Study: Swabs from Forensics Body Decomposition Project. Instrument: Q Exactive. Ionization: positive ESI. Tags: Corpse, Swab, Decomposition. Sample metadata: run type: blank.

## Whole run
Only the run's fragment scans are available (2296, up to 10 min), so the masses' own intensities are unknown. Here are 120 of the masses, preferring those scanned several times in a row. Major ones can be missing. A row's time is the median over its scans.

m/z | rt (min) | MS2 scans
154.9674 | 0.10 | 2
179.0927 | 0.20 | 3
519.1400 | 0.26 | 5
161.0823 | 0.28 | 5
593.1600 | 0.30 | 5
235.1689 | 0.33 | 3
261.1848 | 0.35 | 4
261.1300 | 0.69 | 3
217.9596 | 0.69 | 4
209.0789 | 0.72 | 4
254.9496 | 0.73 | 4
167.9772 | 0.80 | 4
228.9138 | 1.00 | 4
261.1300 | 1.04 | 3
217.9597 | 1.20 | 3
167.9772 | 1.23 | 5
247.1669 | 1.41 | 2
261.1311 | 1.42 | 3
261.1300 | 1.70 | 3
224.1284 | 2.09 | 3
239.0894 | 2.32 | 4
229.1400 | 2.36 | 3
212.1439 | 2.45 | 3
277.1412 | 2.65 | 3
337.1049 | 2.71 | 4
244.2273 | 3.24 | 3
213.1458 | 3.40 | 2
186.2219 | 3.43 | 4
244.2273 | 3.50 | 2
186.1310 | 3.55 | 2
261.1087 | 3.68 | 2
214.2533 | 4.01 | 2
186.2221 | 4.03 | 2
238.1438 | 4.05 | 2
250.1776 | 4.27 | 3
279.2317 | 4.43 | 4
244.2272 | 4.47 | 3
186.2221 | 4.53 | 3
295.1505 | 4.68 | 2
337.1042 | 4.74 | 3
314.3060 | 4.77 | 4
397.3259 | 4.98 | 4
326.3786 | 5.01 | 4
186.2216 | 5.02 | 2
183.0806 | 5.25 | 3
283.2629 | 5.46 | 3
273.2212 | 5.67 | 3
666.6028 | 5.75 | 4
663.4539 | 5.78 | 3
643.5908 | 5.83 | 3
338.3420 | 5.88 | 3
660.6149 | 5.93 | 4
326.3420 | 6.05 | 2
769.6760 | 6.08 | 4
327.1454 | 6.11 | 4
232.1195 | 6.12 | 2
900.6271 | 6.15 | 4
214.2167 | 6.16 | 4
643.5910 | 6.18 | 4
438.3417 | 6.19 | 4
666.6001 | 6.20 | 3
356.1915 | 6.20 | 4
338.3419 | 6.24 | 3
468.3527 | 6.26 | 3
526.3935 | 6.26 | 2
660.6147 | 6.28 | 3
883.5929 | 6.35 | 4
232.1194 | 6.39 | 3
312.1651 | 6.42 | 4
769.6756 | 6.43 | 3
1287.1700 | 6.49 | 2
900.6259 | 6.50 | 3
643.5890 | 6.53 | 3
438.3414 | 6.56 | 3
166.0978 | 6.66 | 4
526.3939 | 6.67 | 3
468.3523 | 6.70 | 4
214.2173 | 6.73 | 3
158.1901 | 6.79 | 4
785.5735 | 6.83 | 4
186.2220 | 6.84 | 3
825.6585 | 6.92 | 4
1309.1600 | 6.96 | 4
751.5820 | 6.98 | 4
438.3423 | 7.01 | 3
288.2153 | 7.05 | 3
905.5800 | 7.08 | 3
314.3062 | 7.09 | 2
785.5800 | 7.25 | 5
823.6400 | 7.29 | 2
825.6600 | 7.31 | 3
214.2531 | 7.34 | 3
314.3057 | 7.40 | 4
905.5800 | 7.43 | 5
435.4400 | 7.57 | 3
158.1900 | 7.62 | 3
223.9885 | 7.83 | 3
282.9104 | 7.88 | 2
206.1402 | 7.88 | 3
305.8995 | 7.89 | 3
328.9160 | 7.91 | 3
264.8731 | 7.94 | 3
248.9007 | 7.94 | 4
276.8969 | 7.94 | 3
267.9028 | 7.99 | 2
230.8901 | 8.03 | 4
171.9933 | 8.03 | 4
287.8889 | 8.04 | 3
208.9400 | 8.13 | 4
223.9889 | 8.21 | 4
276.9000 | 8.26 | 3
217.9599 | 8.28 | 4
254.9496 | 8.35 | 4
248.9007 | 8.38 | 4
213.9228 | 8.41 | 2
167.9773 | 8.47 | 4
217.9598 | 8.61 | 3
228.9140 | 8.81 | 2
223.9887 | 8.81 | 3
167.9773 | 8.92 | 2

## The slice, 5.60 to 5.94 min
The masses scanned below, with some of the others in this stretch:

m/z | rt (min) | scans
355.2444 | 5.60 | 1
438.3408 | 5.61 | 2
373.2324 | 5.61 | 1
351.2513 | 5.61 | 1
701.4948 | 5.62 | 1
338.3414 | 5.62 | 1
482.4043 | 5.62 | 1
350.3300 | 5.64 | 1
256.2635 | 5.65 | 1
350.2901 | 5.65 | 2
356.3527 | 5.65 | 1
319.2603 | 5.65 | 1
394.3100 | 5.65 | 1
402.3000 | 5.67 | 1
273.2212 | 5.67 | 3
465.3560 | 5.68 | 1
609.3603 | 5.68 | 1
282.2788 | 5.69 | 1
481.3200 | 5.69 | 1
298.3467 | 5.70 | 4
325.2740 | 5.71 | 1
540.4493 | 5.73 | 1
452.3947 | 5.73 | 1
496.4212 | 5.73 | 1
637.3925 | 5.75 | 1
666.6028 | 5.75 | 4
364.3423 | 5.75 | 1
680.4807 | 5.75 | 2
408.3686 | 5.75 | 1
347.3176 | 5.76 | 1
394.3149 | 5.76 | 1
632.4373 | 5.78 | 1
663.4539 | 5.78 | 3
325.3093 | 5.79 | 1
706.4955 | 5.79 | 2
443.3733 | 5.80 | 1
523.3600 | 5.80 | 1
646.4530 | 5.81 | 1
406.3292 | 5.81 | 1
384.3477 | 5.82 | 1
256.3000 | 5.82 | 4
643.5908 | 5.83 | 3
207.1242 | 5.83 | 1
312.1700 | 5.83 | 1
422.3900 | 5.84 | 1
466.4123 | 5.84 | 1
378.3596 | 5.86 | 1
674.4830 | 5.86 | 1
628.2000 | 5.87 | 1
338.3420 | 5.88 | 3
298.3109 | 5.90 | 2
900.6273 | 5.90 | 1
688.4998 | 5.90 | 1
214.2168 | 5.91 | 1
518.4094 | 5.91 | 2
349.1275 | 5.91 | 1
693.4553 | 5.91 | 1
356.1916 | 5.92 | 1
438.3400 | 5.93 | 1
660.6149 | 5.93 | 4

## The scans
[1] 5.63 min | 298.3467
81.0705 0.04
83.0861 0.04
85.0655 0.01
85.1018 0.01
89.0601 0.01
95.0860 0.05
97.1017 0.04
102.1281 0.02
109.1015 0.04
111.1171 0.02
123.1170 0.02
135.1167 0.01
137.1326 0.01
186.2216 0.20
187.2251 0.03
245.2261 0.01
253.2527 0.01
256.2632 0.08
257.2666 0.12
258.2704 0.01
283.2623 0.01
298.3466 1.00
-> The ion is C20H44N+.

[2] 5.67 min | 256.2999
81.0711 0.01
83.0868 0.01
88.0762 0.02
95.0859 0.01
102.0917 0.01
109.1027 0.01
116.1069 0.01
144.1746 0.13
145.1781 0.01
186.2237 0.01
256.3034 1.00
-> Low-mass fragments fit 144.1746 C9H22N+. Ranked ion formulas (unconfirmed): C17H38N+ 0.56.

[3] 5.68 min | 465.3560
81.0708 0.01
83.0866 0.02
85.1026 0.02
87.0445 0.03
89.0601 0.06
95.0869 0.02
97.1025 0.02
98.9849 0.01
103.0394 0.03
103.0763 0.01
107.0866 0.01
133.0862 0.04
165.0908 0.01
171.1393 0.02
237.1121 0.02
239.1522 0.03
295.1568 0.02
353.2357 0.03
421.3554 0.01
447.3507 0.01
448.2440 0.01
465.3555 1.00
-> Low-mass fragments fit 133.0862 C6H13O3+, 103.0763 C5H11O2+, 103.0394 C4H7O3+, 89.0601 C4H9O2+, 87.0445 C4H7O2+, 81.0708 C6H9+.

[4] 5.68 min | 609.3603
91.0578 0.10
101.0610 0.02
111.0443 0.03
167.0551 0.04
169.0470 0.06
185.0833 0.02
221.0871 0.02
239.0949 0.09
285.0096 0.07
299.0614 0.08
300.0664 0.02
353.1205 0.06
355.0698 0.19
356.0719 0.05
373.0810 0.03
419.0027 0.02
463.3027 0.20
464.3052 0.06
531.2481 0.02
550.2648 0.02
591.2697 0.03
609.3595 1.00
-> Precursor loses C6H10O4 to 463.3027. Low-mass fragments fit 111.0443 C6H7O2+.

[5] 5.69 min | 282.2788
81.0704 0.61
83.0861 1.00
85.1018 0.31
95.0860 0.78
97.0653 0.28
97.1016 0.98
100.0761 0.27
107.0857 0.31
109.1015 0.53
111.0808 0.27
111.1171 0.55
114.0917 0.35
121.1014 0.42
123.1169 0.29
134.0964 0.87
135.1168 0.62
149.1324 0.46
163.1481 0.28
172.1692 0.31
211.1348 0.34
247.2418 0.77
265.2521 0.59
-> The ion is C18H36NO+. (p = 1.00). Class: Fatty Acyls. May be an in-source fragment.
Annotated peaks: 265.2521 C18H33O+ (NH3 lost); 247.2418 C18H31+ (H2O + NH3 lost); 172.1692 C10H22NO+; 149.1324 C11H17+; 135.1168 C10H15+; 123.1169 C9H15+; 121.1014 C9H13+; 114.0917 C6H12NO+; 111.1171 C8H15+; 111.0808 C7H11O+; 109.1015 C8H13+; 107.0857 C8H11+; 100.0761 C5H10NO+; 97.1016 C7H13+; 97.0653 C6H9O+; 95.0860 C7H11+; 85.1018 C6H13+; 83.0861 C6H11+; 81.0704 C6H9+

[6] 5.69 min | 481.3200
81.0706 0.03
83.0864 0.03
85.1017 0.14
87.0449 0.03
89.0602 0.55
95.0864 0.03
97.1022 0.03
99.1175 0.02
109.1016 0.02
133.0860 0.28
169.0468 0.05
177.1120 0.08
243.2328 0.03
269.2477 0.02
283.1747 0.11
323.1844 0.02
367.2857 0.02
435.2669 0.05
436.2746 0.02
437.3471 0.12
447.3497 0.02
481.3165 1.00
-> Low-mass fragments fit 97.1022 C7H13+, 95.0864 C7H11+, 89.0602 C4H9O2+, 87.0449 C4H7O2+, 85.1017 C6H13+, 83.0864 C6H11+, 81.0706 C6H9+. Ranked ion formulas (unconfirmed): C24H49O7S+ 0.09.

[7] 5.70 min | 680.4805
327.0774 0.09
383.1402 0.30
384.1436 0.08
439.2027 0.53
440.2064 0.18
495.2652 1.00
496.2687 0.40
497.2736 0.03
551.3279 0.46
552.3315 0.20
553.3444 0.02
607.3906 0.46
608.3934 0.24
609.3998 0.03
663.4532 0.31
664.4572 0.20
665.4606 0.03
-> [M+NH4]+ of C42H63O4P, probably Tris(2,4-di-tert-butylphenyl)phosphate, CC(C)(C)c1ccc(OP(=O)(Oc2ccc(C(C)(C)C)cc2C(C)(C)C)Oc2ccc(C(C)(C)C)cc2C(C)(C)C)c(C(C)(C)C)c1. (p = 0.86). Class: Organic phosphoric acids and derivatives.
Candidates for C42H63O4P [M+NH4]+, with the chance of each: Tris(2,4-di-tert-butylphenyl)phosphate, CC(C)(C)c1ccc(OP(=O)(Oc2ccc(C(C)(C)C)cc2C(C)(C)C)Oc2ccc(C(C)(C)C)cc2C(C)(C)C)c(C(C)(C)C)c1, p=86%; not listed, p=14%
Annotated peaks: 663.4532 C42H64O4P+ (NH3 lost); 607.3906 C38H56O4P+ (C4H11N lost); 551.3279 C34H48O4P+; 495.2652 C30H40O4P+; 439.2027 C26H32O4P+; 383.1402 C22H24O4P+; 327.0774 C18H16O4P+

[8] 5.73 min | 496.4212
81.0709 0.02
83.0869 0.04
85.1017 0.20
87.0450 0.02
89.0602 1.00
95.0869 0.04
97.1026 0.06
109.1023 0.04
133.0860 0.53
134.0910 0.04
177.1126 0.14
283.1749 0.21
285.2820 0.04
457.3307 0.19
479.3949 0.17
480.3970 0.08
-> Tentatively 3,6,9,12,15,18-Hexaoxadotriacontan-1-ol, CCCCCCCCCCCCCCOCCOCCOCCOCCOCCOCCO or a related isomer (C26H54O7, [M+NH4]+). (p = 0.58). Class: Organooxygen compounds.
Annotated peaks: 479.3949 C26H55O7+ (NH3 lost); 283.1749 C12H27O7+; 85.1017 C6H13+

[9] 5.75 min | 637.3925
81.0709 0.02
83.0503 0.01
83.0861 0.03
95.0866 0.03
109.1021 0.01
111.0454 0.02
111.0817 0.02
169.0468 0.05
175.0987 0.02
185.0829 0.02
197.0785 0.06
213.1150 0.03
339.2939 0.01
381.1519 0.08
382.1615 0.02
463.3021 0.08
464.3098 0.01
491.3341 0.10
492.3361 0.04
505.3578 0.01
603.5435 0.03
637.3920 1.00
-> Tentative composition C33H58NaO10+.
Annotated peaks: 637.3920 precursor; 491.3341 C27H48NaO6+; 463.3021 C25H44NaO6+; 382.1615 C17H27NaO8+•; 381.1519 C17H26NaO8+; 197.0785 C8H14NaO4+; 169.0468 C6H10NaO4+; 111.0817 C7H11O+; 109.1021 C8H13+; 95.0866 C7H11+; 83.0861 C6H11+; 83.0503 C5H7O+; 81.0709 C6H9+

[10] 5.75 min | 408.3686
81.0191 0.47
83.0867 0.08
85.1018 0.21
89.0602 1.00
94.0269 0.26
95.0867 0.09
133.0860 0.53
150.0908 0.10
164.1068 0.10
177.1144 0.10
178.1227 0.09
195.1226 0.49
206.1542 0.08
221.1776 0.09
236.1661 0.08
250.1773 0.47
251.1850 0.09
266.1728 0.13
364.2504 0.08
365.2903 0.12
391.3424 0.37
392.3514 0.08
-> Tentative composition C22H50NO5+. (p = 0.58).
Candidates for C22H46O5 [M+NH4]+, with the chance of each: 2-[2-[2-(2-tetradecoxyethoxy)ethoxy]ethoxy]ethanol, CCCCCCCCCCCCCCOCCOCCOCCOCCO, p=31%; not listed, p=69%
Annotated peaks: 391.3424 C22H47O5+ (NH3 lost); 251.1850 C12H27O5+; 195.1226 C8H19O5+; 95.0867 C7H11+; 85.1018 C6H13+

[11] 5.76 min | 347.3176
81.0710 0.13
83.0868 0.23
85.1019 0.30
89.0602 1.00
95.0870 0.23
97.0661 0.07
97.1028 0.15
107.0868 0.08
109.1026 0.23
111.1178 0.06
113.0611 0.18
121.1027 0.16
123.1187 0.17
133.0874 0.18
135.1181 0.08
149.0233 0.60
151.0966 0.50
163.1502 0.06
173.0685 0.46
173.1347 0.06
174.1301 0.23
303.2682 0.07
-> Low-mass fragments fit 111.1178 C8H15+, 89.0602 C4H9O2+, 85.1019 C6H13+.

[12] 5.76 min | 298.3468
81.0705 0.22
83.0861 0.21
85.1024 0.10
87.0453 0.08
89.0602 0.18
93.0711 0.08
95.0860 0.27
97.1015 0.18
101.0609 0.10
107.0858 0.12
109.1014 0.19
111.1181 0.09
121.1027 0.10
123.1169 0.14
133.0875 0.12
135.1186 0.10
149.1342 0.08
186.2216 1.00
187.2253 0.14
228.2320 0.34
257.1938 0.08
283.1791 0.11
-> Low-mass fragments fit 97.1015 C7H13+, 95.0860 C7H11+, 89.0602 C4H9O2+, 83.0861 C6H11+, 81.0705 C6H9+.

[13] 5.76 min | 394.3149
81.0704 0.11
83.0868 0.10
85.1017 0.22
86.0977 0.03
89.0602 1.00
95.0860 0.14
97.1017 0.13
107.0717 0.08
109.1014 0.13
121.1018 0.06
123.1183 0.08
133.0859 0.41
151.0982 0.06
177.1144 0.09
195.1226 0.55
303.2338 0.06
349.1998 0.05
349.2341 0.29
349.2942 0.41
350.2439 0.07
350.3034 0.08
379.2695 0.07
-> Likely formula C20H40O6 ([M+NH4]+, ion C20H44NO6+). (p = 0.87). Class: Carboxylic acids and derivatives.
Candidates for C20H40O6 [M+NH4]+, with the chance of each: CCCCCCCCCCCOCCOCCOCCOCCOC=O (in silico), p=11%; CCCCCCCCC=COCCOCCOCCOCCOCCO (in silico), p=3%; not listed, p=86%
Annotated peaks: 349.2942 C19H41O5+ (CH3NO lost); 195.1226 C8H19O5+; 133.0859 C6H13O3+; 121.1018 C9H13+; 109.1014 C8H13+; 97.1017 C7H13+; 95.0860 C7H11+; 89.0602 C4H9O2+; 85.1017 C6H13+; 81.0704 C6H9+

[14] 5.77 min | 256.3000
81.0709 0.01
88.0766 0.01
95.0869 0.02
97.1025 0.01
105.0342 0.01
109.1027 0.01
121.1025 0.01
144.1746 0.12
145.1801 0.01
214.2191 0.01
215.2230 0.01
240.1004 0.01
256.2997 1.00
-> The ion is C17H38N+. (p = 0.95). Class: Organonitrogen compounds. This scan alone may not settle the call.
Annotated peaks: 256.2997 precursor; 144.1746 C9H22N+

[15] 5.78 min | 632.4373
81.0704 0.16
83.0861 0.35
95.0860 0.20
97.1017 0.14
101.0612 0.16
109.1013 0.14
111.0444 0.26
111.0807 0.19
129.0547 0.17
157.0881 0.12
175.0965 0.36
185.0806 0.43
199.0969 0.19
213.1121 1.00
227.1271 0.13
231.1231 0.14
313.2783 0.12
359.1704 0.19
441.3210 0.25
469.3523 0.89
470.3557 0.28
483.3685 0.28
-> Tentative composition C33H62NO10+. (p = 0.56).
Annotated peaks: 483.3685 C28H51O6+; 469.3523 C27H49O6+; 441.3210 C25H45O6+; 359.1704 C17H27O8+; 313.2783 C22H35N+•; 231.1231 C11H19O5+; 213.1121 C11H17O4+; 199.0969 C10H15O4+; 185.0806 C9H13O4+; 175.0965 C8H15O4+; 157.0881 C11H11N+•; 129.0547 C6H9O3+; 111.0807 C7H11O+; 111.0444 C6H7O2+; 109.1013 C8H13+; 97.1017 C7H13+; 95.0860 C7H11+; 83.0861 C6H11+; 81.0704 C6H9+

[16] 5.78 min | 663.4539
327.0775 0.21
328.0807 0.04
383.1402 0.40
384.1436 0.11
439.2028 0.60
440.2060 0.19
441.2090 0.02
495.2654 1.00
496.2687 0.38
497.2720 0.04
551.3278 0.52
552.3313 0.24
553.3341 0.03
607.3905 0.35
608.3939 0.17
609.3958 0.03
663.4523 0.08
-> Appears at about the same time as scan 7, and the two masses fit one molecule, C42H63O4P, as [M+NH4]+ there and [M+H]+ here. Putatively Tris(2,4-di-tert-butylphenyl)phosphate (C42H63O4P, [M+H]+): CC(C)(C)c1ccc(OP(=O)(Oc2ccc(C(C)(C)C)cc2C(C)(C)C)Oc2ccc(C(C)(C)C)cc2C(C)(C)C)c(C(C)(C)C)c1 Stereochemistry is not determined. Compound class: Organic acids and derivatives / Organic phosphoric acids and derivatives.
Annotated peaks: 663.4523 precursor; 607.3905 C38H56O4P+ (C4H8 lost); 551.3278 C34H48O4P+; 495.2654 C30H40O4P+; 439.2028 C26H32O4P+; 383.1402 C22H24O4P+; 327.0775 C18H16O4P+

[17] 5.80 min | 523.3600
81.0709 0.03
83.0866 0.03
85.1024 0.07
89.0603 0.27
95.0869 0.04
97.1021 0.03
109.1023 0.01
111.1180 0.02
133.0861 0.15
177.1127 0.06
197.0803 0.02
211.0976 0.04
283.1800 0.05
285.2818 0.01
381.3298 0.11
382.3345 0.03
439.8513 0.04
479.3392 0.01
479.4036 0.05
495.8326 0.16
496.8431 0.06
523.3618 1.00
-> Appears at about the same time as scan 8, and together they fit one molecule, C26H54O7, as [M+NH4]+ there and [M+2Na-H]+ here. From this scan alone: Tentative composition C28H52NaO7+.
Annotated peaks: 523.3618 precursor; 211.0976 C11H15O4+; 197.0803 C10H13O4+; 111.1180 C8H15+; 109.1023 C8H13+; 97.1021 C7H13+; 83.0866 C6H11+; 81.0709 C6H9+

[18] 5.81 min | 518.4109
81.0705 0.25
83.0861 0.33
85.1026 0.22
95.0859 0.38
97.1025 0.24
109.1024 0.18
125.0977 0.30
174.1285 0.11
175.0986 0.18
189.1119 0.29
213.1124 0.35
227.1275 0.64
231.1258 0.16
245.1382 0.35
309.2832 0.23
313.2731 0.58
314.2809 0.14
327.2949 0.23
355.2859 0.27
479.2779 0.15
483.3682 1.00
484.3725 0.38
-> Low-mass fragments fit 174.1285 C12H16N+, 95.0859 C7H11+, 83.0861 C6H11+, 81.0705 C6H9+.

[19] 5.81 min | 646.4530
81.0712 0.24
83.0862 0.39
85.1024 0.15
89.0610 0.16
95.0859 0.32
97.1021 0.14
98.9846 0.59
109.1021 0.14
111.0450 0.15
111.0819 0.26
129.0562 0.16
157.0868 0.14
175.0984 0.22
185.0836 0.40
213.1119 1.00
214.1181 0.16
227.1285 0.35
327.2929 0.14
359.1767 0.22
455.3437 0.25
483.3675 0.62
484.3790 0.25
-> The ion is C34H64NO10+. (p = 0.90). Class: Glycerolipids. This scan alone may not settle the call.
Annotated peaks: 484.3790 C31H50NO3+; 483.3675 C28H51O6+; 327.2929 C23H37N+•; 227.1285 C12H19O4+; 213.1119 C11H17O4+; 185.0836 C12H11NO+•; 157.0868 C8H13O3+; 111.0450 C6H7O2+; 109.1021 C8H13+; 97.1021 C7H13+; 95.0859 C7H11+; 83.0862 C6H11+

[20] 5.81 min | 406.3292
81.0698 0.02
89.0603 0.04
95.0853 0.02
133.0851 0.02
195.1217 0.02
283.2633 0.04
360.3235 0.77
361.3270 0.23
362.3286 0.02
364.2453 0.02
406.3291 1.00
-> Likely formula C23H45NO3 ([M+Na]+, ion C23H45NNaO3+). Another ion of the same compound would help confirm this. (p = 0.92).
Annotated peaks: 406.3291 precursor; 360.3235 C22H43NNaO+ (CH2O2 lost); 283.2633 C18H35O2+

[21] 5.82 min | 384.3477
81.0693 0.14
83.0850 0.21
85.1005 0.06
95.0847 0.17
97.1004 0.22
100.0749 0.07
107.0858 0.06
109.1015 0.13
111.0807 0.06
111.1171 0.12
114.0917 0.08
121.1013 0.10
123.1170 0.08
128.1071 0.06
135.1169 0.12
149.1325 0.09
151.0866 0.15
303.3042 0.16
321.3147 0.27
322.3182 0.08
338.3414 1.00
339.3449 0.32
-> Elutes with scan 20, and together they fit one molecule, C23H45NO3, as [M+Na]+ there and [M+H]+ here. So this ion is probably C23H46NO3+.
Annotated peaks: 338.3414 C22H44NO+ (CH2O2 lost); 321.3147 C22H41O+ (CH5NO2 lost); 303.3042 C22H39+; 149.1325 C11H17+; 135.1169 C10H15+; 128.1071 C7H14NO+; 123.1170 C9H15+; 121.1013 C9H13+; 114.0917 C6H12NO+; 111.1171 C8H15+; 111.0807 C7H11O+; 109.1015 C8H13+; 107.0858 C8H11+; 95.0847 C7H11+; 85.1005 C6H13+; 83.0850 C6H11+; 81.0693 C6H9+

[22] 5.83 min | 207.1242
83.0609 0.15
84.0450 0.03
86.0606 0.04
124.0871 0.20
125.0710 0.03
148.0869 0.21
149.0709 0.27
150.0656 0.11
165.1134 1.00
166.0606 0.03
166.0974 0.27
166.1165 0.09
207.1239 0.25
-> Likely formula C10H14N4O ([M+H]+, ion C10H15N4O+). (p = 0.79).
Annotated peaks: 207.1239 precursor; 166.0974 C8H12N3O+ (C2H3N lost); 165.1134 C8H13N4+ (C2H2O lost); 150.0656 C7H8N3O+ (C3H7N lost); 149.0709 C8H9N2O+ (C2H6N2 lost); 148.0869 C8H10N3+ (C2H5NO lost); 124.0871 C6H10N3+ (C4H5NO lost); 86.0606 C4H8NO+; 83.0609 C4H7N2+

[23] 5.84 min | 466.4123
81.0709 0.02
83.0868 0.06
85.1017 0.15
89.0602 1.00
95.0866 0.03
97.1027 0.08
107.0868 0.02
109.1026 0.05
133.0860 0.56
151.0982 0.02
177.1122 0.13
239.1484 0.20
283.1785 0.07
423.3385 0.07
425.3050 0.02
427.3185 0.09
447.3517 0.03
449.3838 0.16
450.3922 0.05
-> Tentatively CCCCCCCCCCCCCCCOCCOCCOCCOCCOCCO or a related isomer (C25H52O6, [M+NH4]+). (p = 0.53). Class: Organooxygen compounds.
Annotated peaks: 449.3838 C25H53O6+ (NH3 lost); 239.1484 C10H23O6+; 85.1017 C6H13+

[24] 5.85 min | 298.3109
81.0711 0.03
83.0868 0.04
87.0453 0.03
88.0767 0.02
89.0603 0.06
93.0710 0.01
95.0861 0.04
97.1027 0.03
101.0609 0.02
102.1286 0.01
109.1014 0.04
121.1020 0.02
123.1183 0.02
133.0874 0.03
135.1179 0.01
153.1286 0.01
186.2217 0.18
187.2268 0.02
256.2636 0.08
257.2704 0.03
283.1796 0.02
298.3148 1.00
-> Precursor loses C3H6 to 256.2636. Low-mass fragments fit 102.1286 C6H16N+, 95.0861 C7H11+, 89.0603 C4H9O2+.

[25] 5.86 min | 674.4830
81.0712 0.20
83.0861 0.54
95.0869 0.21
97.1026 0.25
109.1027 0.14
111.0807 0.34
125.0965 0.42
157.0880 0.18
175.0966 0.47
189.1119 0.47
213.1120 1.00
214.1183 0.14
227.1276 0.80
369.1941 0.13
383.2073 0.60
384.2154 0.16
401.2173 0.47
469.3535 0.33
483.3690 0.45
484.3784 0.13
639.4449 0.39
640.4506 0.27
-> Tentative composition C36H68NO10+.
Annotated peaks: 483.3690 C28H51O6+; 469.3535 C27H49O6+; 401.2173 C20H33O8+; 384.2154 C20H32O7+•; 369.1941 C22H27NO4+•; 227.1276 C12H19O4+; 213.1120 C11H17O4+; 189.1119 C9H17O4+; 175.0966 C8H15O4+; 157.0880 C11H11N+•; 125.0965 C8H13O+; 111.0807 C7H11O+; 83.0861 C6H11+

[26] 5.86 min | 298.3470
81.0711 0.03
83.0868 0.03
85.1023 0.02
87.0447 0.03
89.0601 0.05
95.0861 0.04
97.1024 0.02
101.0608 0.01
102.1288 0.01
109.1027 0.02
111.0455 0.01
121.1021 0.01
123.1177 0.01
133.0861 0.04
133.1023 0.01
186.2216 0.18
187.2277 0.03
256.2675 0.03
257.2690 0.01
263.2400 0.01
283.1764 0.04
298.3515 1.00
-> Low-mass fragments fit 95.0861 C7H11+, 89.0601 C4H9O2+, 87.0447 C4H7O2+.

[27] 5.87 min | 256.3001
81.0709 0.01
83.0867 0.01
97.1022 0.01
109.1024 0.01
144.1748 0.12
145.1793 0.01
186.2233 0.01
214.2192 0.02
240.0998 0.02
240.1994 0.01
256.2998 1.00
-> The ion is C17H38N+. (p = 0.95). Class: Organonitrogen compounds. This scan alone may not settle the call.
Annotated peaks: 256.2998 precursor; 144.1748 C9H22N+; 97.1022 C7H13+; 83.0867 C6H11+

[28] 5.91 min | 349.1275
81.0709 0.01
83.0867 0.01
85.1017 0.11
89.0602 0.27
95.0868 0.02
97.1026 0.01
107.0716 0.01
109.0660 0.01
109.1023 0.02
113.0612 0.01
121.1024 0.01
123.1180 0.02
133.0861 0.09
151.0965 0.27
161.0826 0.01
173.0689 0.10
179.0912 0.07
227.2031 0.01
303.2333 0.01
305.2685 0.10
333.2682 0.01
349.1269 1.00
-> Low-mass fragments fit 161.0826 C8H9N4+, 89.0602 C4H9O2+, 85.1017 C6H13+.

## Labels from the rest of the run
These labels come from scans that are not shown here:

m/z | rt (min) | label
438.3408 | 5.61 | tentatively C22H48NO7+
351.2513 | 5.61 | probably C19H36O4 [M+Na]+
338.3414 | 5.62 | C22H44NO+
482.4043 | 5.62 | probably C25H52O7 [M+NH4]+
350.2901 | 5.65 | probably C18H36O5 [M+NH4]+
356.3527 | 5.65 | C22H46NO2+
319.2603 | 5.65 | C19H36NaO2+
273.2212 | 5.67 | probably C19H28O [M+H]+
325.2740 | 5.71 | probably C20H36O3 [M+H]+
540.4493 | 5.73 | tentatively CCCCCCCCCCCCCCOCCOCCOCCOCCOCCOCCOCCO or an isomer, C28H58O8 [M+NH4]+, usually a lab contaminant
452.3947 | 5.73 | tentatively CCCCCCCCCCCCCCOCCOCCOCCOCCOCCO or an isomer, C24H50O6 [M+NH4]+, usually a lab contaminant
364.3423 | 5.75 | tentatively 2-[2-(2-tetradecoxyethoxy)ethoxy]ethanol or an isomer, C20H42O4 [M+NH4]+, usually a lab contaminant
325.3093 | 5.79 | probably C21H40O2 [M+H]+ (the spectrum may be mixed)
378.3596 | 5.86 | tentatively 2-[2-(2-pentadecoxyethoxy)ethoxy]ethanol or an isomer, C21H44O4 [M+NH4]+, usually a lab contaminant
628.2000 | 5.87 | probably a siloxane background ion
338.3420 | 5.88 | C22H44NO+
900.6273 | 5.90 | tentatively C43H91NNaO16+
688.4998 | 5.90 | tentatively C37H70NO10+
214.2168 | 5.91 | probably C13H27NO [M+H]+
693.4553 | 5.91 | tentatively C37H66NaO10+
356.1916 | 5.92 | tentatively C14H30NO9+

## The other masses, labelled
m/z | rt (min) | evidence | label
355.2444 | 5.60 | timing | probably [M+Na]+ of the molecule that gives 350.2901 (C18H36O5)
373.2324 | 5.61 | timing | probably [M+2Na-H]+ of the molecule that gives 351.2513 (C19H36O4)
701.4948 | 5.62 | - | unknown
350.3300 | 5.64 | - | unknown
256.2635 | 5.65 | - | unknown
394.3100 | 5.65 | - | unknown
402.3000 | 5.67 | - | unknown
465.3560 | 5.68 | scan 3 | unknown
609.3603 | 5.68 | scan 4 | unknown
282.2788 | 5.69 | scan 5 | C18H36NO+
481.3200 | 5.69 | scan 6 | unknown
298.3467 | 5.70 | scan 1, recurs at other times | probably C20H44N+ (perhaps background, or a peak's tail)
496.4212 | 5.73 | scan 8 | tentatively 3,6,9,12,15,18-Hexaoxadotriacontan-1-ol or an isomer, C26H54O7 [M+NH4]+, usually a lab contaminant
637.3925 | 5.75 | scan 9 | tentatively C33H58NaO10+
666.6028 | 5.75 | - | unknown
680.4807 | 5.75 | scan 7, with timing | probably [M+NH4]+ of the molecule that gives 663.4539 (putatively Tris(2,4-di-tert-butylphenyl)phosphate), usually a lab contaminant
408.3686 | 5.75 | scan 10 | tentatively C22H50NO5+, in a PEG-type series, so probably a contaminant
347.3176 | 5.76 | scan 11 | unknown
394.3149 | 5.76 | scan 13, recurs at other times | probably C20H40O6 [M+NH4]+ (perhaps background, or a peak's tail)
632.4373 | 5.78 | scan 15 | tentatively C33H62NO10+
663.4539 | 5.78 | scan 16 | putatively Tris(2,4-di-tert-butylphenyl)phosphate, C42H63O4P [M+H]+, usually a lab contaminant
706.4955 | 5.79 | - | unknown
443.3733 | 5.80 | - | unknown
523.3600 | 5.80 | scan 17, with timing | tentatively C28H52NaO7+, though it may just be [M+2Na-H]+ of the molecule that gives 496.4212 (tentatively 3,6,9,12,15,18-Hexaoxadotriacontan-1-ol or an isomer), usually a lab contaminant
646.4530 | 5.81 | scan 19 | probably C34H64NO10+
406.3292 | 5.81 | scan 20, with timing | probably [M+Na]+ of the molecule that gives 384.3477 (C23H45NO3)
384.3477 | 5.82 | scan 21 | probably C23H45NO3 [M+H]+
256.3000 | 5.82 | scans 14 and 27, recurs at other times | probably C17H38N+ (perhaps background, or a peak's tail)
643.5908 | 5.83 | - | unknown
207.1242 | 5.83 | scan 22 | probably C10H14N4O [M+H]+
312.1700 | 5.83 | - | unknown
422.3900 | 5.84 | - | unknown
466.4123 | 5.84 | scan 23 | tentatively CCCCCCCCCCCCCCCOCCOCCOCCOCCOCCO or an isomer, C25H52O6 [M+NH4]+, usually a lab contaminant
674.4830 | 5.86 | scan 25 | tentatively C36H68NO10+
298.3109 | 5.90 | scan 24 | unknown
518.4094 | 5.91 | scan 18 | unknown
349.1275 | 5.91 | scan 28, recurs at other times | unknown (perhaps background, or a peak's tail)
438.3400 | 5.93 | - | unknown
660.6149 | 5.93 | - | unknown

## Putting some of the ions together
- At 5.61 min, 2 masses probably come from one molecule, C19H36O4: 351.2513 [M+Na]+ and 373.2324 [M+2Na-H]+.
- At 5.65 min, 2 masses probably come from one molecule, C18H36O5: 350.2901 [M+NH4]+ and 355.2444 [M+Na]+.
- At 5.78 min, 2 masses probably come from one molecule, putatively Tris(2,4-di-tert-butylphenyl)phosphate (C42H63O4P), usually a lab contaminant: 663.4539 [M+H]+ and 680.4807 [M+NH4]+.
- At 5.82 min, 2 masses probably come from one molecule, C23H45NO3: 384.3477 [M+H]+ and 406.3292 [M+Na]+.